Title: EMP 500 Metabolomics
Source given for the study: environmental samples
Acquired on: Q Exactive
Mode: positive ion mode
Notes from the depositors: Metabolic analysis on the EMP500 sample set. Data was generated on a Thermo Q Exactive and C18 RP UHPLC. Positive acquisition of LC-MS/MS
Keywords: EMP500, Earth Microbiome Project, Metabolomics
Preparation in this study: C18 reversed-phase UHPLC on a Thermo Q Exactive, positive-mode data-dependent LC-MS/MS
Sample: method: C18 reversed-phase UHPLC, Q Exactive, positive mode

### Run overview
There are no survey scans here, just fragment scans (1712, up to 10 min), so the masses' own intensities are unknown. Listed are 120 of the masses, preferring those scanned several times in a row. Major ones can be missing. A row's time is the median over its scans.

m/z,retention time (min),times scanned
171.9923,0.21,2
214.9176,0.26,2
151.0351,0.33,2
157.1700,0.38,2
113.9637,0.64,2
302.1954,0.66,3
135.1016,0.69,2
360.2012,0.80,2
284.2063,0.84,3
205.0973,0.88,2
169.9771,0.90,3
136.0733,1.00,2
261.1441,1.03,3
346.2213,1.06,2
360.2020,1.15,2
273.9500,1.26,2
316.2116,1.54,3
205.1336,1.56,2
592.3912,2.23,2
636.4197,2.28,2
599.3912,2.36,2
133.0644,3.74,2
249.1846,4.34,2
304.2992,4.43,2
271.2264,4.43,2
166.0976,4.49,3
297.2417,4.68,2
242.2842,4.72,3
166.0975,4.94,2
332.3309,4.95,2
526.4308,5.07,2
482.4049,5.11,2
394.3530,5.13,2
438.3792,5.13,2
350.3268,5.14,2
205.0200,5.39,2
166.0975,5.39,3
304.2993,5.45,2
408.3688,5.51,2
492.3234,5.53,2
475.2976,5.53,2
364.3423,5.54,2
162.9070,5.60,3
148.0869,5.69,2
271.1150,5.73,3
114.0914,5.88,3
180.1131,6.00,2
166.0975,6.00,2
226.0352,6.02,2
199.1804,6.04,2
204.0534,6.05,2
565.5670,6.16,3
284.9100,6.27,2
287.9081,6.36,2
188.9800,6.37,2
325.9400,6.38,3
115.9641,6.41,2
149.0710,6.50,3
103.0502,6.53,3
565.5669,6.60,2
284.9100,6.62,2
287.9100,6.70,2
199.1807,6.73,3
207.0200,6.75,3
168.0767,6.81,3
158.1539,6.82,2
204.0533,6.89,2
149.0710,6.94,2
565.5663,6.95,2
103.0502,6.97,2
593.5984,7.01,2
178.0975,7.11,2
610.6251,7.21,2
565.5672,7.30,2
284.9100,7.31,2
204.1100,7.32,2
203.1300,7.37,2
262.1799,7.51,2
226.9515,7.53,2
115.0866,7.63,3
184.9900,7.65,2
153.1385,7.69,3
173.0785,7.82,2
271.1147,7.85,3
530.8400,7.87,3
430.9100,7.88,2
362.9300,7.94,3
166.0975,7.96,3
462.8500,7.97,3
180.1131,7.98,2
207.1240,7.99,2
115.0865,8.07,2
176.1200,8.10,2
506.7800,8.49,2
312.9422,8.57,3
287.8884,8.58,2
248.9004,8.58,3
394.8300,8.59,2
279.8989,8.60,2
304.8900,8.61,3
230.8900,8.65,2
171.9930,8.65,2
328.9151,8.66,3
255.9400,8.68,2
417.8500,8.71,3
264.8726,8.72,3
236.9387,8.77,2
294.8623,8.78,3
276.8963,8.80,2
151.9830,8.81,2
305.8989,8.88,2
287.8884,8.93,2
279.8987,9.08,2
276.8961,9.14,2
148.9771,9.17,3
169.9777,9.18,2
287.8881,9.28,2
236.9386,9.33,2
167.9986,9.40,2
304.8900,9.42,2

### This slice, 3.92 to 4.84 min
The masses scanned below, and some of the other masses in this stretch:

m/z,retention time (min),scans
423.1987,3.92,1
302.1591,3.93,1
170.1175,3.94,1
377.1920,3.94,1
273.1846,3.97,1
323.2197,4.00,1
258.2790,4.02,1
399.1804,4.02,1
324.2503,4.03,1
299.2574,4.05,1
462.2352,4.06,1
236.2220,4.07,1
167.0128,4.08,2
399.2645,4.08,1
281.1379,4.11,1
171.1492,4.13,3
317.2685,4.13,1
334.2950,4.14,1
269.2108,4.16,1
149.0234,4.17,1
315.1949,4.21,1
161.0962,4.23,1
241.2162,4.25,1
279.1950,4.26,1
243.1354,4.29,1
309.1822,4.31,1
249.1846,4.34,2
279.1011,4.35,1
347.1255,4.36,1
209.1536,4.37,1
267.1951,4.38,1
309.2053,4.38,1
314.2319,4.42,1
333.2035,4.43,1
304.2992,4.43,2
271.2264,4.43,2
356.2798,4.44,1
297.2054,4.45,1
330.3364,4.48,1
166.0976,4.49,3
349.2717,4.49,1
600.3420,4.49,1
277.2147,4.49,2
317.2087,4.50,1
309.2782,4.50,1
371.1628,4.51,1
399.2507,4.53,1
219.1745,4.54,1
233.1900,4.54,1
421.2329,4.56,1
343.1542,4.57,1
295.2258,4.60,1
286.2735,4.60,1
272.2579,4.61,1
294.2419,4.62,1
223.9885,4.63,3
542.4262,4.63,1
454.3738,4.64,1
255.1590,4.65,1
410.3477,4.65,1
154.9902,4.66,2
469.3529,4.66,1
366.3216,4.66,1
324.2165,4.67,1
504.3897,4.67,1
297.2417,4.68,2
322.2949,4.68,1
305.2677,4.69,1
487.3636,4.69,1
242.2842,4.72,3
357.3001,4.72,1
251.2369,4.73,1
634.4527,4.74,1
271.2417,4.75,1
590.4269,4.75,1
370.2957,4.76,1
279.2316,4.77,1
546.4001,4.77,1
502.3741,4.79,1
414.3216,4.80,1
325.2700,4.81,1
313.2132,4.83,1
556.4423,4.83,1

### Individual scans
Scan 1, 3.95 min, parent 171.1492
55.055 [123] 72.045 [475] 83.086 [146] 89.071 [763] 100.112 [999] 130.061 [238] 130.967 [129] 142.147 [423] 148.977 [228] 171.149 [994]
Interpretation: Ion C9H19N2O+, likely [M+H]+ of C9H18N2O; structure open.
Fragment ions: 171.149: precursor | 100.112: C6H14N+ (loss of C3H5NO) | 89.071: C3H9N2O+ (loss of C6H10) | 83.086: C6H11+ (loss of C3H8N2O) | 72.045: C3H6NO+ (loss of C6H13N) | 55.055: C4H7+ (loss of C5H12N2O)
Structure candidates for C9H18N2O [M+H]+, most likely first: 0.32 3-Cyclohexyl-1,1-dimethylurea, CN(C)C(=O)NC1CCCCC1 | 0.04 1-Cyclohexyl-3-ethylurea, CCNC(=O)NC1CCCCC1 | 0.64 something else

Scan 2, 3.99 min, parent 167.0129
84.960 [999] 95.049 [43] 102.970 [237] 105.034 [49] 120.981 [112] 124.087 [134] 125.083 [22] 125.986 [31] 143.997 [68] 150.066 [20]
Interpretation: Likely calcium adduct ion: CaC5H7N2O2+.

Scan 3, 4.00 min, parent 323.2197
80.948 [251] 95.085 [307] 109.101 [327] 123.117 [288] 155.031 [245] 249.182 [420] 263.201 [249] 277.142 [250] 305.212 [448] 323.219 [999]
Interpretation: Tentative composition C19H31O4+. A better scan would help confirm this.
Fragment ions: 323.219: precursor | 305.212: C19H29O3+ (loss of H2O) | 263.201: C17H27O2+ (loss of C2H4O2) | 123.117: C9H15+ | 109.101: C8H13+ | 95.085: C7H11+

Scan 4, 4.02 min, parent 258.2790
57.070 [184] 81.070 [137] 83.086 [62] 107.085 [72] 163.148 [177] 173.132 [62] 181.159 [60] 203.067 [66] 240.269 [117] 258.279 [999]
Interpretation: Tentative composition C16H36NO+.
Fragment ions: 258.279: precursor | 240.269: C16H34N+ (loss of H2O) | 83.086: C6H11+ | 81.070: C6H9+ | 57.070: C4H9+

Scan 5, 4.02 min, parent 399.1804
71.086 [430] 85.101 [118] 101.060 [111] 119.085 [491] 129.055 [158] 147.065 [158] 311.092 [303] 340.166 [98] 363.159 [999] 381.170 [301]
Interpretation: Tentative composition C23H27O6+.
Fragment ions: 381.170: C23H25O5+ (loss of H2O) | 363.159: C23H23O4+ (loss of 2 H2O) | 311.092: C18H15O5+ (loss of C5H12O) | 147.065: C6H11O4+ | 129.055: C6H9O3+ | 119.085: C9H11+ | 101.060: C5H9O2+ | 85.101: C6H13+ | 71.086: C5H11+

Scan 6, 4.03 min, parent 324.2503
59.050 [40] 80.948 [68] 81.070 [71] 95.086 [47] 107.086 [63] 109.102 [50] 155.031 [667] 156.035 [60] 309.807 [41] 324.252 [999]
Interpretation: Ion formula C17H35NNaO3+; adduct and structure open. This ion alone may not settle the call.

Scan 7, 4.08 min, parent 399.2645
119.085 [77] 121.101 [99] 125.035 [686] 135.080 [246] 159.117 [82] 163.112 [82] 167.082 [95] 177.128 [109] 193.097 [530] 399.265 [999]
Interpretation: Tentative composition C24H35N2O3+.
Fragment ions: 399.265: precursor | 193.097: C10H13N2O2+ | 177.128: C12H17O+ | 167.082: C8H11N2O2+ | 163.112: C11H15O+ | 159.117: C12H15+ | 135.080: C9H11O+ | 125.035: C5H5N2O2+ | 121.101: C9H13+ | 119.085: C9H11+
Structure candidates for C24H34N2O3 [M+H]+, most likely first: 0.06 CC(C=CC1=C(C)CCCC1(C)C)=CC=CC(C)=CC=NC(CC(N)=O)C(=O)O | 0.05 CC(C)C1=CC23CCC4C(C)(C(N)=O)CCCC4(C)C2CC1C1C(=O)NC(=O)C13 | 0.89 something else

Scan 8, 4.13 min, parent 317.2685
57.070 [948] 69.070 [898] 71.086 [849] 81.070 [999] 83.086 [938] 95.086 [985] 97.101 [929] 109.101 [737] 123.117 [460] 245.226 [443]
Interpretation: Level 3: C18H36O4 | [M+H]+ | 9,10-Dihydroxystearic acid or isomer | CCCCCCCCC(O)C(O)CCCCCCCC(=O)O Chain, branch and double-bond positions are not determined.
Fragment ions: 109.101: C8H13+ | 97.101: C7H13+ | 95.086: C7H11+ | 83.086: C6H11+ | 81.070: C6H9+ | 71.086: C5H11+ | 69.070: C5H9+ | 57.070: C4H9+

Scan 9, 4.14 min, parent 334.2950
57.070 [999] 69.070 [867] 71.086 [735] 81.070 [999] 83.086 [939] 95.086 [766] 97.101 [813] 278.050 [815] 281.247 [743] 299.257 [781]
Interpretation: Appears at about the same time as scan 8, and the two masses fit one molecule, C18H36O4, as [M+H]+ there and [M+NH4]+ here. Formula C18H36O4, ion [M+NH4]+. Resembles 9,10-Dihydroxystearic acid (CCCCCCCCC(O)C(O)CCCCCCCC(=O)O) but not peak for peak; possibly an isomer. Shorthand FA 18:0;O2. Chain, branch and double-bond positions are not determined.
Fragment ions: 299.257: C18H35O3+ (loss of H2O + NH3) | 281.247: C18H33O2+ (loss of 2 H2O + NH3) | 97.101: C7H13+ | 95.086: C7H11+ | 83.086: C6H11+ | 81.070: C6H9+ | 71.086: C5H11+ | 69.070: C5H9+ | 57.070: C4H9+

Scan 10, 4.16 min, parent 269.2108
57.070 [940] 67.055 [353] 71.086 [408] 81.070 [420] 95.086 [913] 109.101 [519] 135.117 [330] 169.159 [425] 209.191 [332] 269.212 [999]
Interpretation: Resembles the [M+H-H2O]+ spectrum of 3-Hydroxyhexadecanoic acid (CCCCCCCCCCCCCC(O)CC(=O)O, m/z 255.2319); the precursor differs by +O -H2. That gives C16H29O3+. The link is tentative.
Fragment ions: 269.212: precursor | 135.117: C10H15+ (loss of C6H14O3) | 109.101: C8H13+ (loss of C8H16O3) | 95.086: C7H11+ (loss of C9H18O3) | 81.070: C6H9+ (loss of C10H20O3) | 71.086: C5H11+ (loss of C11H18O3) | 67.055: C5H7+ | 57.070: C4H9+

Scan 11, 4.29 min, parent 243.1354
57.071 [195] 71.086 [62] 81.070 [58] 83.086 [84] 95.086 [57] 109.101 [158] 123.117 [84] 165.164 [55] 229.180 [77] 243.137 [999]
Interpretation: Ion formula C14H20NaO2+; adduct and structure open. This ion alone may not settle the call.
Fragment ions: 243.137: precursor | 123.117: C9H15+ (loss of C5H5NaO2) | 109.101: C8H13+ (loss of C6H7NaO2) | 95.086: C7H11+ (loss of C7H9NaO2) | 83.086: C6H11+ (loss of C8H9NaO2) | 81.070: C6H9+ (loss of C8H11NaO2) | 71.086: C5H11+ (loss of C9H9NaO2) | 57.071: C4H9+ (loss of C10H11NaO2)

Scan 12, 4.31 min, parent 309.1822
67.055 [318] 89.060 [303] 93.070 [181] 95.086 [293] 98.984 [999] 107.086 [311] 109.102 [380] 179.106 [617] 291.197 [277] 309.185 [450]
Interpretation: Ion formula C16H30KO3+; adduct and structure open. This ion alone may not settle the call.
Fragment ions: 309.185: precursor | 109.102: C8H13+ | 107.086: C8H11+ | 98.984: C2H4KO2+ | 95.086: C7H11+ | 93.070: C7H9+ | 67.055: C5H7+

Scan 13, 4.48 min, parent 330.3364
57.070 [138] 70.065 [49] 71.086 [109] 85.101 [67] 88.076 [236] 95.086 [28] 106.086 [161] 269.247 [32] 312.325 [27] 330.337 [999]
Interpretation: Level 3: related to the [M+H]+ ion of 2,2'-(Tetradecylimino)diethanol, CCCCCCCCCCCCCCN(CCO)CCO, with +C2H4 (+28.0313 Da). Likely C20H43NO2, observed as [M+H]+. The formula is firmer than the structure.
Fragment ions: 330.337: precursor | 312.325: C20H42NO+ (loss of H2O) | 106.086: C4H12NO2+ | 88.076: C4H10NO+ | 85.101: C6H13+ | 71.086: C5H11+ | 70.065: C4H8N+ | 57.070: C4H9+

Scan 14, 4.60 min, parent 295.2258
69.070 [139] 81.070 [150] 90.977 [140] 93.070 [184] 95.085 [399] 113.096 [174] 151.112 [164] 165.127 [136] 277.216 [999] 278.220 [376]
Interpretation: Ion formula C18H31O3+; adduct and structure open.
Fragment ions: 277.216: C18H29O2+ (loss of H2O) | 165.127: C11H17O+ (loss of C7H14O2) | 151.112: C10H15O+ (loss of C8H16O2) | 113.096: C7H13O+ (loss of C11H18O2) | 95.085: C7H11+ | 93.070: C7H9+ | 81.070: C6H9+ | 69.070: C5H9+

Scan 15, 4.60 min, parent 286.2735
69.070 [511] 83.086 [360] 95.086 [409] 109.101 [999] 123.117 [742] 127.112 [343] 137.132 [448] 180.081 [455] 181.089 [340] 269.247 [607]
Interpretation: Ion C17H36NO2+, likely [M+NH4]+ of C17H32O2; structure open.
Fragment ions: 269.247: C17H33O2+ (loss of NH3) | 137.132: C10H17+ | 127.112: C8H15O+ (loss of C9H21NO) | 123.117: C9H15+ | 109.101: C8H13+ | 95.086: C7H11+ | 83.086: C6H11+ | 69.070: C5H9+

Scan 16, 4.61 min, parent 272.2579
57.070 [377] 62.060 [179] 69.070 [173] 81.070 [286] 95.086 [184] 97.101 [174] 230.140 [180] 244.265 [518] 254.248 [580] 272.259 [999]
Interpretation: Ion C16H34NO2+, likely [M+H]+ of C16H33NO2; structure open.
Fragment ions: 272.259: precursor | 254.248: C16H32NO+ (loss of H2O) | 244.265: C15H34NO+ (loss of CO) | 97.101: C7H13+ (loss of C9H21NO2) | 95.086: C7H11+ | 81.070: C6H9+ | 69.070: C5H9+ | 62.060: C2H8NO+ | 57.070: C4H9+

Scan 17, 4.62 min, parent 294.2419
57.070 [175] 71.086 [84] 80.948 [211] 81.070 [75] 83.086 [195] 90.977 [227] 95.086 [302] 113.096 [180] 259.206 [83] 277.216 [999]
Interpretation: Appears at about the same time as scan 16, and together they fit one molecule, C16H33NO2, as [M+H]+ there and [M+Na]+ here. Going by this scan only: Ion formula C18H32NO2+; adduct and structure open.
Fragment ions: 277.216: C18H29O2+ (loss of NH3) | 259.206: C18H27O+ (loss of H2O + NH3) | 113.096: C7H13O+ (loss of C11H19NO) | 95.086: C7H11+ (loss of C11H21NO2) | 83.086: C6H11+ | 81.070: C6H9+ | 71.086: C5H11+ | 57.070: C4H9+

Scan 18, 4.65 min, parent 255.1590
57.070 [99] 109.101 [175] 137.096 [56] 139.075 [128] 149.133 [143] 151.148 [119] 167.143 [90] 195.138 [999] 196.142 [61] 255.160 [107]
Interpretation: Ion C14H23O4+, likely [M+H]+ of C14H22O4; structure open.
Fragment ions: 255.160: precursor | 195.138: C12H19O2+ (loss of C2H4O2) | 167.143: C11H19O+ (loss of C3H4O3) | 151.148: C11H19+ (loss of C3H4O4) | 149.133: C11H17+ (loss of C3H6O4) | 139.075: C8H11O2+ (loss of C6H12O2) | 137.096: C9H13O+ (loss of C5H10O3) | 109.101: C8H13+ (loss of C6H10O4) | 57.070: C4H9+ (loss of C10H14O4)

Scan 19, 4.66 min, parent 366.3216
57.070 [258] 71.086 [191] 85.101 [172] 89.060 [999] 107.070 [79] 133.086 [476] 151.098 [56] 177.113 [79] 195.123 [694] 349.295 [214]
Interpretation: Ion C19H44NO5+, likely [M+NH4]+ of C19H40O5; structure open.
Fragment ions: 349.295: C19H41O5+ (loss of NH3) | 195.123: C8H19O5+ (loss of C11H25N) | 151.098: C6H15O4+ | 107.070: C4H11O3+ | 85.101: C6H13+ | 71.086: C5H11+ | 57.070: C4H9+
Structure candidates for C19H40O5 [M+NH4]+, most likely first: 0.49 2-[2-[2-(2-undecoxyethoxy)ethoxy]ethoxy]ethanol, CCCCCCCCCCCOCCOCCOCCOCCO | 0.51 something else

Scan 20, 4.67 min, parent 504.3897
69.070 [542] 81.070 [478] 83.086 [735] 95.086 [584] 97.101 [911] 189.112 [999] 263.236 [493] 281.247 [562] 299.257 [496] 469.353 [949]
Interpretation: Tentatively 9-(8-carboxyoctanoyloxy)-10-hydroxyoctadecanoic acid, CCCCCCCCC(O)C(CCCCCCCC(=O)O)OC(=O)CCCCCCCC(=O)O or a related isomer (C27H50O7, [M+NH4]+).
Fragment ions: 469.353: C27H49O6+ (loss of H2O + NH3) | 299.257: C18H35O3+ | 281.247: C18H33O2+ | 263.236: C18H31O+ | 189.112: C9H17O4+ | 97.101: C7H13+ | 95.086: C7H11+ | 83.086: C6H11+ | 81.070: C6H9+ | 69.070: C5H9+
Structure candidates for C27H50O7 [M+NH4]+, most likely first: 0.32 9-(8-carboxyoctanoyloxy)-10-hydroxyoctadecanoic acid, CCCCCCCCC(O)C(CCCCCCCC(=O)O)OC(=O)CCCCCCCC(=O)O | 0.68 something else

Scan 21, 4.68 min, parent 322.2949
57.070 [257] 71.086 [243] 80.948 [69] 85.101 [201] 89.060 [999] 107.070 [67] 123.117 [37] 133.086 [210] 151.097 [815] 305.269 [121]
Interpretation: [M+NH4]+ of C17H36O4; probably 2-[2-(2-undecoxyethoxy)ethoxy]ethanol, CCCCCCCCCCCOCCOCCOCCO or a near isomer.
Fragment ions: 305.269: C17H37O4+ (loss of NH3) | 151.097: C6H15O4+ (loss of C11H25N) | 107.070: C4H11O3+ | 85.101: C6H13+ | 71.086: C5H11+ | 57.070: C4H9+

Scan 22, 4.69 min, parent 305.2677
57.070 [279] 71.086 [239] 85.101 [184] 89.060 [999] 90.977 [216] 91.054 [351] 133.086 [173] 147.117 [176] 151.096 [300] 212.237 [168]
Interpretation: Comes out with scan 21, and together they fit one molecule, C17H36O4, as [M+NH4]+ there and [M+H]+ here. Tentatively 2-[2-(2-undecoxyethoxy)ethoxy]ethanol, CCCCCCCCCCCOCCOCCOCCO or a related isomer (C17H36O4, [M+H]+).
Fragment ions: 151.096: C6H15O4+ (loss of C11H22) | 147.117: C11H15+ | 91.054: C7H7+ | 85.101: C6H13+ | 71.086: C5H11+ | 57.070: C4H9+

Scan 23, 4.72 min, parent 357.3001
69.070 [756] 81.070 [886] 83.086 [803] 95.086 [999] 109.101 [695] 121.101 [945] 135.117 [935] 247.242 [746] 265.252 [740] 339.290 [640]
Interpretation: [M+H]+ of MG 18:1, C21H40O4.
Fragment ions: 339.290: C21H39O3+ (loss of H2O) | 265.252: C18H33O+ (loss of C3H8O3) | 247.242: C18H31+ | 135.117: C10H15+ | 121.101: C9H13+ | 109.101: C8H13+ | 95.086: C7H11+ | 83.086: C6H11+ | 81.070: C6H9+ | 69.070: C5H9+

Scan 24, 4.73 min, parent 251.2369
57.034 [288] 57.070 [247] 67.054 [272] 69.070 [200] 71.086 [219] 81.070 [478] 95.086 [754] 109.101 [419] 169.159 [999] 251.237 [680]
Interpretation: Ion C17H31O+, likely [M+H]+ of C17H30O; structure open.
Fragment ions: 251.237: precursor | 169.159: C11H21O+ (loss of C6H10) | 109.101: C8H13+ (loss of C9H18O) | 95.086: C7H11+ (loss of C10H20O) | 81.070: C6H9+ (loss of C11H22O) | 71.086: C5H11+ (loss of C12H20O) | 69.070: C5H9+ (loss of C12H22O) | 67.054: C5H7+ (loss of C12H24O) | 57.070: C4H9+ (loss of C13H22O) | 57.034: C3H5O+ (loss of C14H26)
Structure candidates for C17H30O [M+H]+, most likely first: 0.11 CCCCCCCCC(=O)C=CC1CCCCC1 (in silico) | 0.89 something else

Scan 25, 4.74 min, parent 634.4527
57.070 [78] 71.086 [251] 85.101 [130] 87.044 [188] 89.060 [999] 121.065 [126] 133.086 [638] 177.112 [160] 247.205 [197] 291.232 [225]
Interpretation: Putatively Nonoxynol-9 (C33H60O10, [M+NH4]+): CCCCCCCCCc1ccc(OCCOCCOCCOCCOCCOCCOCCOCCOCCO)cc1 No standard was run, so an isomer is possible.
Fragment ions: 291.232: C19H31O2+ (piece *CCOCCOc1ccc(CCCCCCCCC)cc1) | 247.205: C17H27O+ (piece *CCOc1ccc(CCCCCCCCC)cc1) | 177.112: C8H17O4+ (piece *CCOCCOCCOCCO) | 133.086: C6H13O3+ (piece *CCOCCOCCO) | 121.065: C8H9O+ | 89.060: C4H9O2+ (piece *CCOCCO) | 87.044: C4H7O2+ | 85.101: C6H13+ (piece *CCCCCC) | 71.086: C5H11+ (piece *CCCCC) | 57.070: C4H9+ (piece *CCCC)

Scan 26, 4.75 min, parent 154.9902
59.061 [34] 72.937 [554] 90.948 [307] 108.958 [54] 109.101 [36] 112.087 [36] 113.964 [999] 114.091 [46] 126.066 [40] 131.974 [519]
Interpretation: Likely inorganic or metal-containing ion.

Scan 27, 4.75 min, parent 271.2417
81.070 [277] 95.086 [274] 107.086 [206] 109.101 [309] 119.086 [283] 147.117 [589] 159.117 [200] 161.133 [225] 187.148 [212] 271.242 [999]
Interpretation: Ion formula C20H31+; adduct and structure open.
Fragment ions: 271.242: precursor | 187.148: C14H19+ (loss of C6H12) | 161.133: C12H17+ (loss of C8H14) | 159.117: C12H15+ (loss of C8H16) | 147.117: C11H15+ (loss of C9H16) | 119.086: C9H11+ (loss of C11H20) | 109.101: C8H13+ (loss of C12H18) | 107.086: C8H11+ (loss of C12H20) | 95.086: C7H11+ (loss of C13H20) | 81.070: C6H9+ (loss of C14H22)

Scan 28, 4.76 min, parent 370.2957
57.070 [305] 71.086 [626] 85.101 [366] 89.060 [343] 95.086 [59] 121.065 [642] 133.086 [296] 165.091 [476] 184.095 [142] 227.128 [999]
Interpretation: Ion C21H40NO4+, likely [M+NH4]+ of C21H36O4; structure open. Likely class: Phenol ethers.
Fragment ions: 227.128: C12H19O4+ (loss of C9H21N) | 165.091: C10H13O2+ | 121.065: C8H9O+ | 95.086: C7H11+ | 85.101: C6H13+ | 71.086: C5H11+ | 57.070: C4H9+

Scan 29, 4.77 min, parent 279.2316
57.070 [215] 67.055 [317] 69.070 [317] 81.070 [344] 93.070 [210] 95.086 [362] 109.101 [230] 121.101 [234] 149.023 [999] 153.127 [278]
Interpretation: Ion formula C18H31O2+; adduct and structure open.
Fragment ions: 153.127: C10H17O+ (loss of C8H14O) | 121.101: C9H13+ (loss of C9H18O2) | 109.101: C8H13+ (loss of C10H18O2) | 95.086: C7H11+ (loss of C11H20O2) | 93.070: C7H9+ (loss of C11H22O2) | 81.070: C6H9+ (loss of C12H22O2) | 69.070: C5H9+ | 67.055: C5H7+ | 57.070: C4H9+

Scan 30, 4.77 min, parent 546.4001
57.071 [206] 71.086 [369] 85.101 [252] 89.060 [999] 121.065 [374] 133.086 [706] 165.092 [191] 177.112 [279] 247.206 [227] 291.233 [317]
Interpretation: Tentatively CCCCCCCCCc1ccc(OCCOCCOCCOCCOCCOCCOCCO)cc1 or a related isomer (C29H52O8, [M+NH4]+). Likely class: Benzene and substituted derivatives.
Fragment ions: 291.233: C19H31O2+ | 247.206: C17H27O+ | 165.092: C10H13O2+ | 121.065: C8H9O+ | 85.101: C6H13+ | 71.086: C5H11+ | 57.071: C4H9+
Structure candidates for C29H52O8 [M+NH4]+, most likely first: 0.22 CCCCCCCCCc1ccc(OCCOCCOCCOCCOCCOCCOCCO)cc1 | 0.18 CCCCCCC(C)(C)c1ccc(OCCOCCOCCOCCOCCOCCOCCO)cc1 | 0.60 something else

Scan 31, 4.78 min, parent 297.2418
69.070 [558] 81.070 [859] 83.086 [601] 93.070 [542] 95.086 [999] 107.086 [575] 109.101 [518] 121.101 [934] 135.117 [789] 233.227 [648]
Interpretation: Ion formula C18H33O3+; adduct and structure open.
Fragment ions: 233.227: C17H29+ (loss of CH2O2 + H2O) | 135.117: C10H15+ (loss of C8H18O3) | 121.101: C9H13+ (loss of C9H20O3) | 109.101: C8H13+ (loss of C10H20O3) | 107.086: C8H11+ (loss of C10H22O3) | 95.086: C7H11+ | 93.070: C7H9+ | 83.086: C6H11+ | 81.070: C6H9+ | 69.070: C5H9+

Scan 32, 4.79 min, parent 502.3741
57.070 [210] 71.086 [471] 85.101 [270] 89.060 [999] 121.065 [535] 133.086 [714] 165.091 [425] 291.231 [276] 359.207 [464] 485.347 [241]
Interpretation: Ion C27H52NO7+, likely [M+NH4]+ of C27H48O7; structure open.
Fragment ions: 485.347: C27H49O7+ (loss of NH3) | 359.207: C18H31O7+ (loss of C9H21N) | 165.091: C10H13O2+ | 121.065: C8H9O+ | 85.101: C6H13+ | 71.086: C5H11+ | 57.070: C4H9+
Structure candidates for C27H48O7 [M+NH4]+, most likely first: 0.21 CCCCCCC(C)(C)c1ccc(OCCOCCOCCOCCOCCOCCO)cc1 | 0.14 CCCCCCCCCc1ccc(OCCOCCOCCOCCOCCOCCO)cc1 | 0.65 something else

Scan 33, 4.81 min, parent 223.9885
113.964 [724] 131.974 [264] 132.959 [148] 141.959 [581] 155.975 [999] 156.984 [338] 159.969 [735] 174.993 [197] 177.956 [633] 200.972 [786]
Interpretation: Likely inorganic or metal-containing ion.

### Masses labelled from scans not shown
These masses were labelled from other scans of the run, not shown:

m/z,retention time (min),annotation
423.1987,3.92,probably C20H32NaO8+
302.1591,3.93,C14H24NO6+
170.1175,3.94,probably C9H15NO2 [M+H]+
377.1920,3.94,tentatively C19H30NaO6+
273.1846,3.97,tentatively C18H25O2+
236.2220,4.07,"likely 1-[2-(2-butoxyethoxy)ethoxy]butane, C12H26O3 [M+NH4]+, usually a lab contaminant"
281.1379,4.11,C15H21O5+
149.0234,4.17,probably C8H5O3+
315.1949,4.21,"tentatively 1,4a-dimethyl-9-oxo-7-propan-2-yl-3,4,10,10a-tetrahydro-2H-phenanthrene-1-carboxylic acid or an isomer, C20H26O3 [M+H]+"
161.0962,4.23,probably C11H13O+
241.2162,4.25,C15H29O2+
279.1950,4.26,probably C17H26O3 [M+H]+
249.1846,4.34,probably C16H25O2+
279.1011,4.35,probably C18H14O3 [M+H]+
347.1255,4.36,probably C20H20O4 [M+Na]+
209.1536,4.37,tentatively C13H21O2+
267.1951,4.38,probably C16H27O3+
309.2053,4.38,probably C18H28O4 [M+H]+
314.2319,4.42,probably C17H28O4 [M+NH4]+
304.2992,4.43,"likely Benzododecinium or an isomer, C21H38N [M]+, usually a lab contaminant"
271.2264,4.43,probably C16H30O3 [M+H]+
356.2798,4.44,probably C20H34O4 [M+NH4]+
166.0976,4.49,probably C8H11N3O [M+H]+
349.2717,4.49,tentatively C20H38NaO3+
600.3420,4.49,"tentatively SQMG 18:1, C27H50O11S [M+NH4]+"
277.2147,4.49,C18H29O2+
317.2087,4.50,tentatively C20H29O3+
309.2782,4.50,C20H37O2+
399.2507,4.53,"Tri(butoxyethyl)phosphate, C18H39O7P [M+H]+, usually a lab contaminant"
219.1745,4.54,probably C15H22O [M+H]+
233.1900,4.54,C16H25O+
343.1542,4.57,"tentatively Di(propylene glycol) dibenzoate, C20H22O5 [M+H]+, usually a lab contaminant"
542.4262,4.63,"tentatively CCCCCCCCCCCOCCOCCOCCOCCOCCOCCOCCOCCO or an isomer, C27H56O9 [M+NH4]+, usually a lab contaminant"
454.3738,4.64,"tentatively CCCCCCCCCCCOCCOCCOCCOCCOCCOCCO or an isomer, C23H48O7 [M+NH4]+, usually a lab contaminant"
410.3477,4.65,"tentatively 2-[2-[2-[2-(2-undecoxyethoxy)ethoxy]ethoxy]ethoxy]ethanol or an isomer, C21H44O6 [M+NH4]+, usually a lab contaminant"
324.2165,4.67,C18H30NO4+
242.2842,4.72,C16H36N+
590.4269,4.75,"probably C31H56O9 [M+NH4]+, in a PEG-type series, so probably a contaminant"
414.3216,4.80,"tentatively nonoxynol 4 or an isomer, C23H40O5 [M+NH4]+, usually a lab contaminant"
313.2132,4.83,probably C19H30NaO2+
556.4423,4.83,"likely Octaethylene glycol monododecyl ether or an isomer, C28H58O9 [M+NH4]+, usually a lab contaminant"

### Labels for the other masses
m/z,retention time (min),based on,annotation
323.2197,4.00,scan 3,tentatively C19H31O4+
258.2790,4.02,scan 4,tentatively C16H36NO+
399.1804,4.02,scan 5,tentatively C23H27O6+
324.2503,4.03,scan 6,probably C17H35NNaO3+
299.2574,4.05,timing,"probably [M+H-H2O]+ of the molecule that gives 317.2685 (tentatively 9,10-Dihydroxystearic acid or an isomer)"
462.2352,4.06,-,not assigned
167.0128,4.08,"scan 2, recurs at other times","probably a calcium adduct ion (perhaps background, or a peak's tail)"
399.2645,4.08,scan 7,tentatively C24H35N2O3+
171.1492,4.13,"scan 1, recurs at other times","probably C9H18N2O [M+H]+ (perhaps background, or a peak's tail)"
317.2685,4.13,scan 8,"tentatively 9,10-Dihydroxystearic acid or an isomer, C18H36O4 [M+H]+"
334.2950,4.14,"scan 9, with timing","probably [M+NH4]+ of the molecule that gives 317.2685 (tentatively 9,10-Dihydroxystearic acid or an isomer)"
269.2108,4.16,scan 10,C16H29O3+
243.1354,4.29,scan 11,probably C14H20NaO2+
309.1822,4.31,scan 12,probably C16H30KO3+
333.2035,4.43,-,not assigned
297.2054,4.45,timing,probably [M+H]+ of the molecule that gives 314.2319 (C17H28O4)
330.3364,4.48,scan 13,probably C20H43NO2 [M+H]+
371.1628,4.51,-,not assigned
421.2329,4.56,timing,"probably [M+Na]+ of the molecule that gives 399.2507 (Tri(butoxyethyl)phosphate), usually a lab contaminant"
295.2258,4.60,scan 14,C18H31O3+
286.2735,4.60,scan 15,probably C17H32O2 [M+NH4]+
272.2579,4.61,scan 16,probably C16H33NO2 [M+H]+
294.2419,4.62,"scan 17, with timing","C18H32NO2+, though it may just be [M+Na]+ of the molecule that gives 272.2579 (C16H33NO2)"
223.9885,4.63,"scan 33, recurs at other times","probably an inorganic or metal-containing ion (perhaps background, or a peak's tail)"
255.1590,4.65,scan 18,probably C14H22O4 [M+H]+
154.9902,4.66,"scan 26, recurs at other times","probably an inorganic or metal-containing ion (perhaps background, or a peak's tail)"
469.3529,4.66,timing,probably [M+H-H2O]+ of the molecule that gives 504.3897 (C27H50O7)
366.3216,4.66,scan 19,"probably C19H40O5 [M+NH4]+, in a PEG-type series, so probably a contaminant"
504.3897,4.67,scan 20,"tentatively 9-(8-carboxyoctanoyloxy)-10-hydroxyoctadecanoic acid or an isomer, C27H50O7 [M+NH4]+"
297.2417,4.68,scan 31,C18H33O3+
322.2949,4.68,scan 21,"likely 2-[2-(2-undecoxyethoxy)ethoxy]ethanol or an isomer, C17H36O4 [M+NH4]+, usually a lab contaminant"
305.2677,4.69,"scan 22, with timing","probably [M+H]+ of the molecule that gives 322.2949 (likely 2-[2-(2-undecoxyethoxy)ethoxy]ethanol or an isomer), usually a lab contaminant"
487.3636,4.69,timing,probably [M+H]+ of the molecule that gives 504.3897 (C27H50O7)
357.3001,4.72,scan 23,"MG 18:1, C21H40O4 [M+H]+"
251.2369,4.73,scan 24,probably C17H30O [M+H]+
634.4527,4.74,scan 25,"putatively Nonoxynol-9, C33H60O10 [M+NH4]+, usually a lab contaminant"
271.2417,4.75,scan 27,C20H31+
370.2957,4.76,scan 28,"probably C21H36O4 [M+NH4]+, in a PEG-type series, so probably a contaminant"
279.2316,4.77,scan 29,C18H31O2+
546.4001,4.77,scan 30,"tentatively CCCCCCCCCc1ccc(OCCOCCOCCOCCOCCOCCOCCO)cc1 or an isomer, C29H52O8 [M+NH4]+, usually a lab contaminant"
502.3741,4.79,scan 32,"probably C27H48O7 [M+NH4]+, in a PEG-type series, so probably a contaminant"
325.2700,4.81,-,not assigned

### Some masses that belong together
- At 4.13 min, 3 masses probably come from one molecule, tentatively 9,10-Dihydroxystearic acid or an isomer (C18H36O4): 317.2685 [M+H]+, 334.2950 [M+NH4]+ and 299.2574 [M+H-H2O]+.
- At 4.42 min, 2 masses probably come from one molecule, C17H28O4: 314.2319 [M+NH4]+ and 297.2054 [M+H]+.
- At 4.53 min, 2 masses probably come from one molecule, Tri(butoxyethyl)phosphate (C18H39O7P), usually a lab contaminant: 399.2507 [M+H]+ and 421.2329 [M+Na]+.
- At 4.67 min, 3 masses probably come from one molecule, tentatively 9-(8-carboxyoctanoyloxy)-10-hydroxyoctadecanoic acid or an isomer (C27H50O7): 504.3897 [M+NH4]+, 487.3636 [M+H]+ and 469.3529 [M+H-H2O]+.
- At 4.68 min, 2 masses probably come from one molecule, likely 2-[2-(2-undecoxyethoxy)ethoxy]ethanol or an isomer (C17H36O4), usually a lab contaminant: 322.2949 [M+NH4]+ and 305.2677 [M+H]+.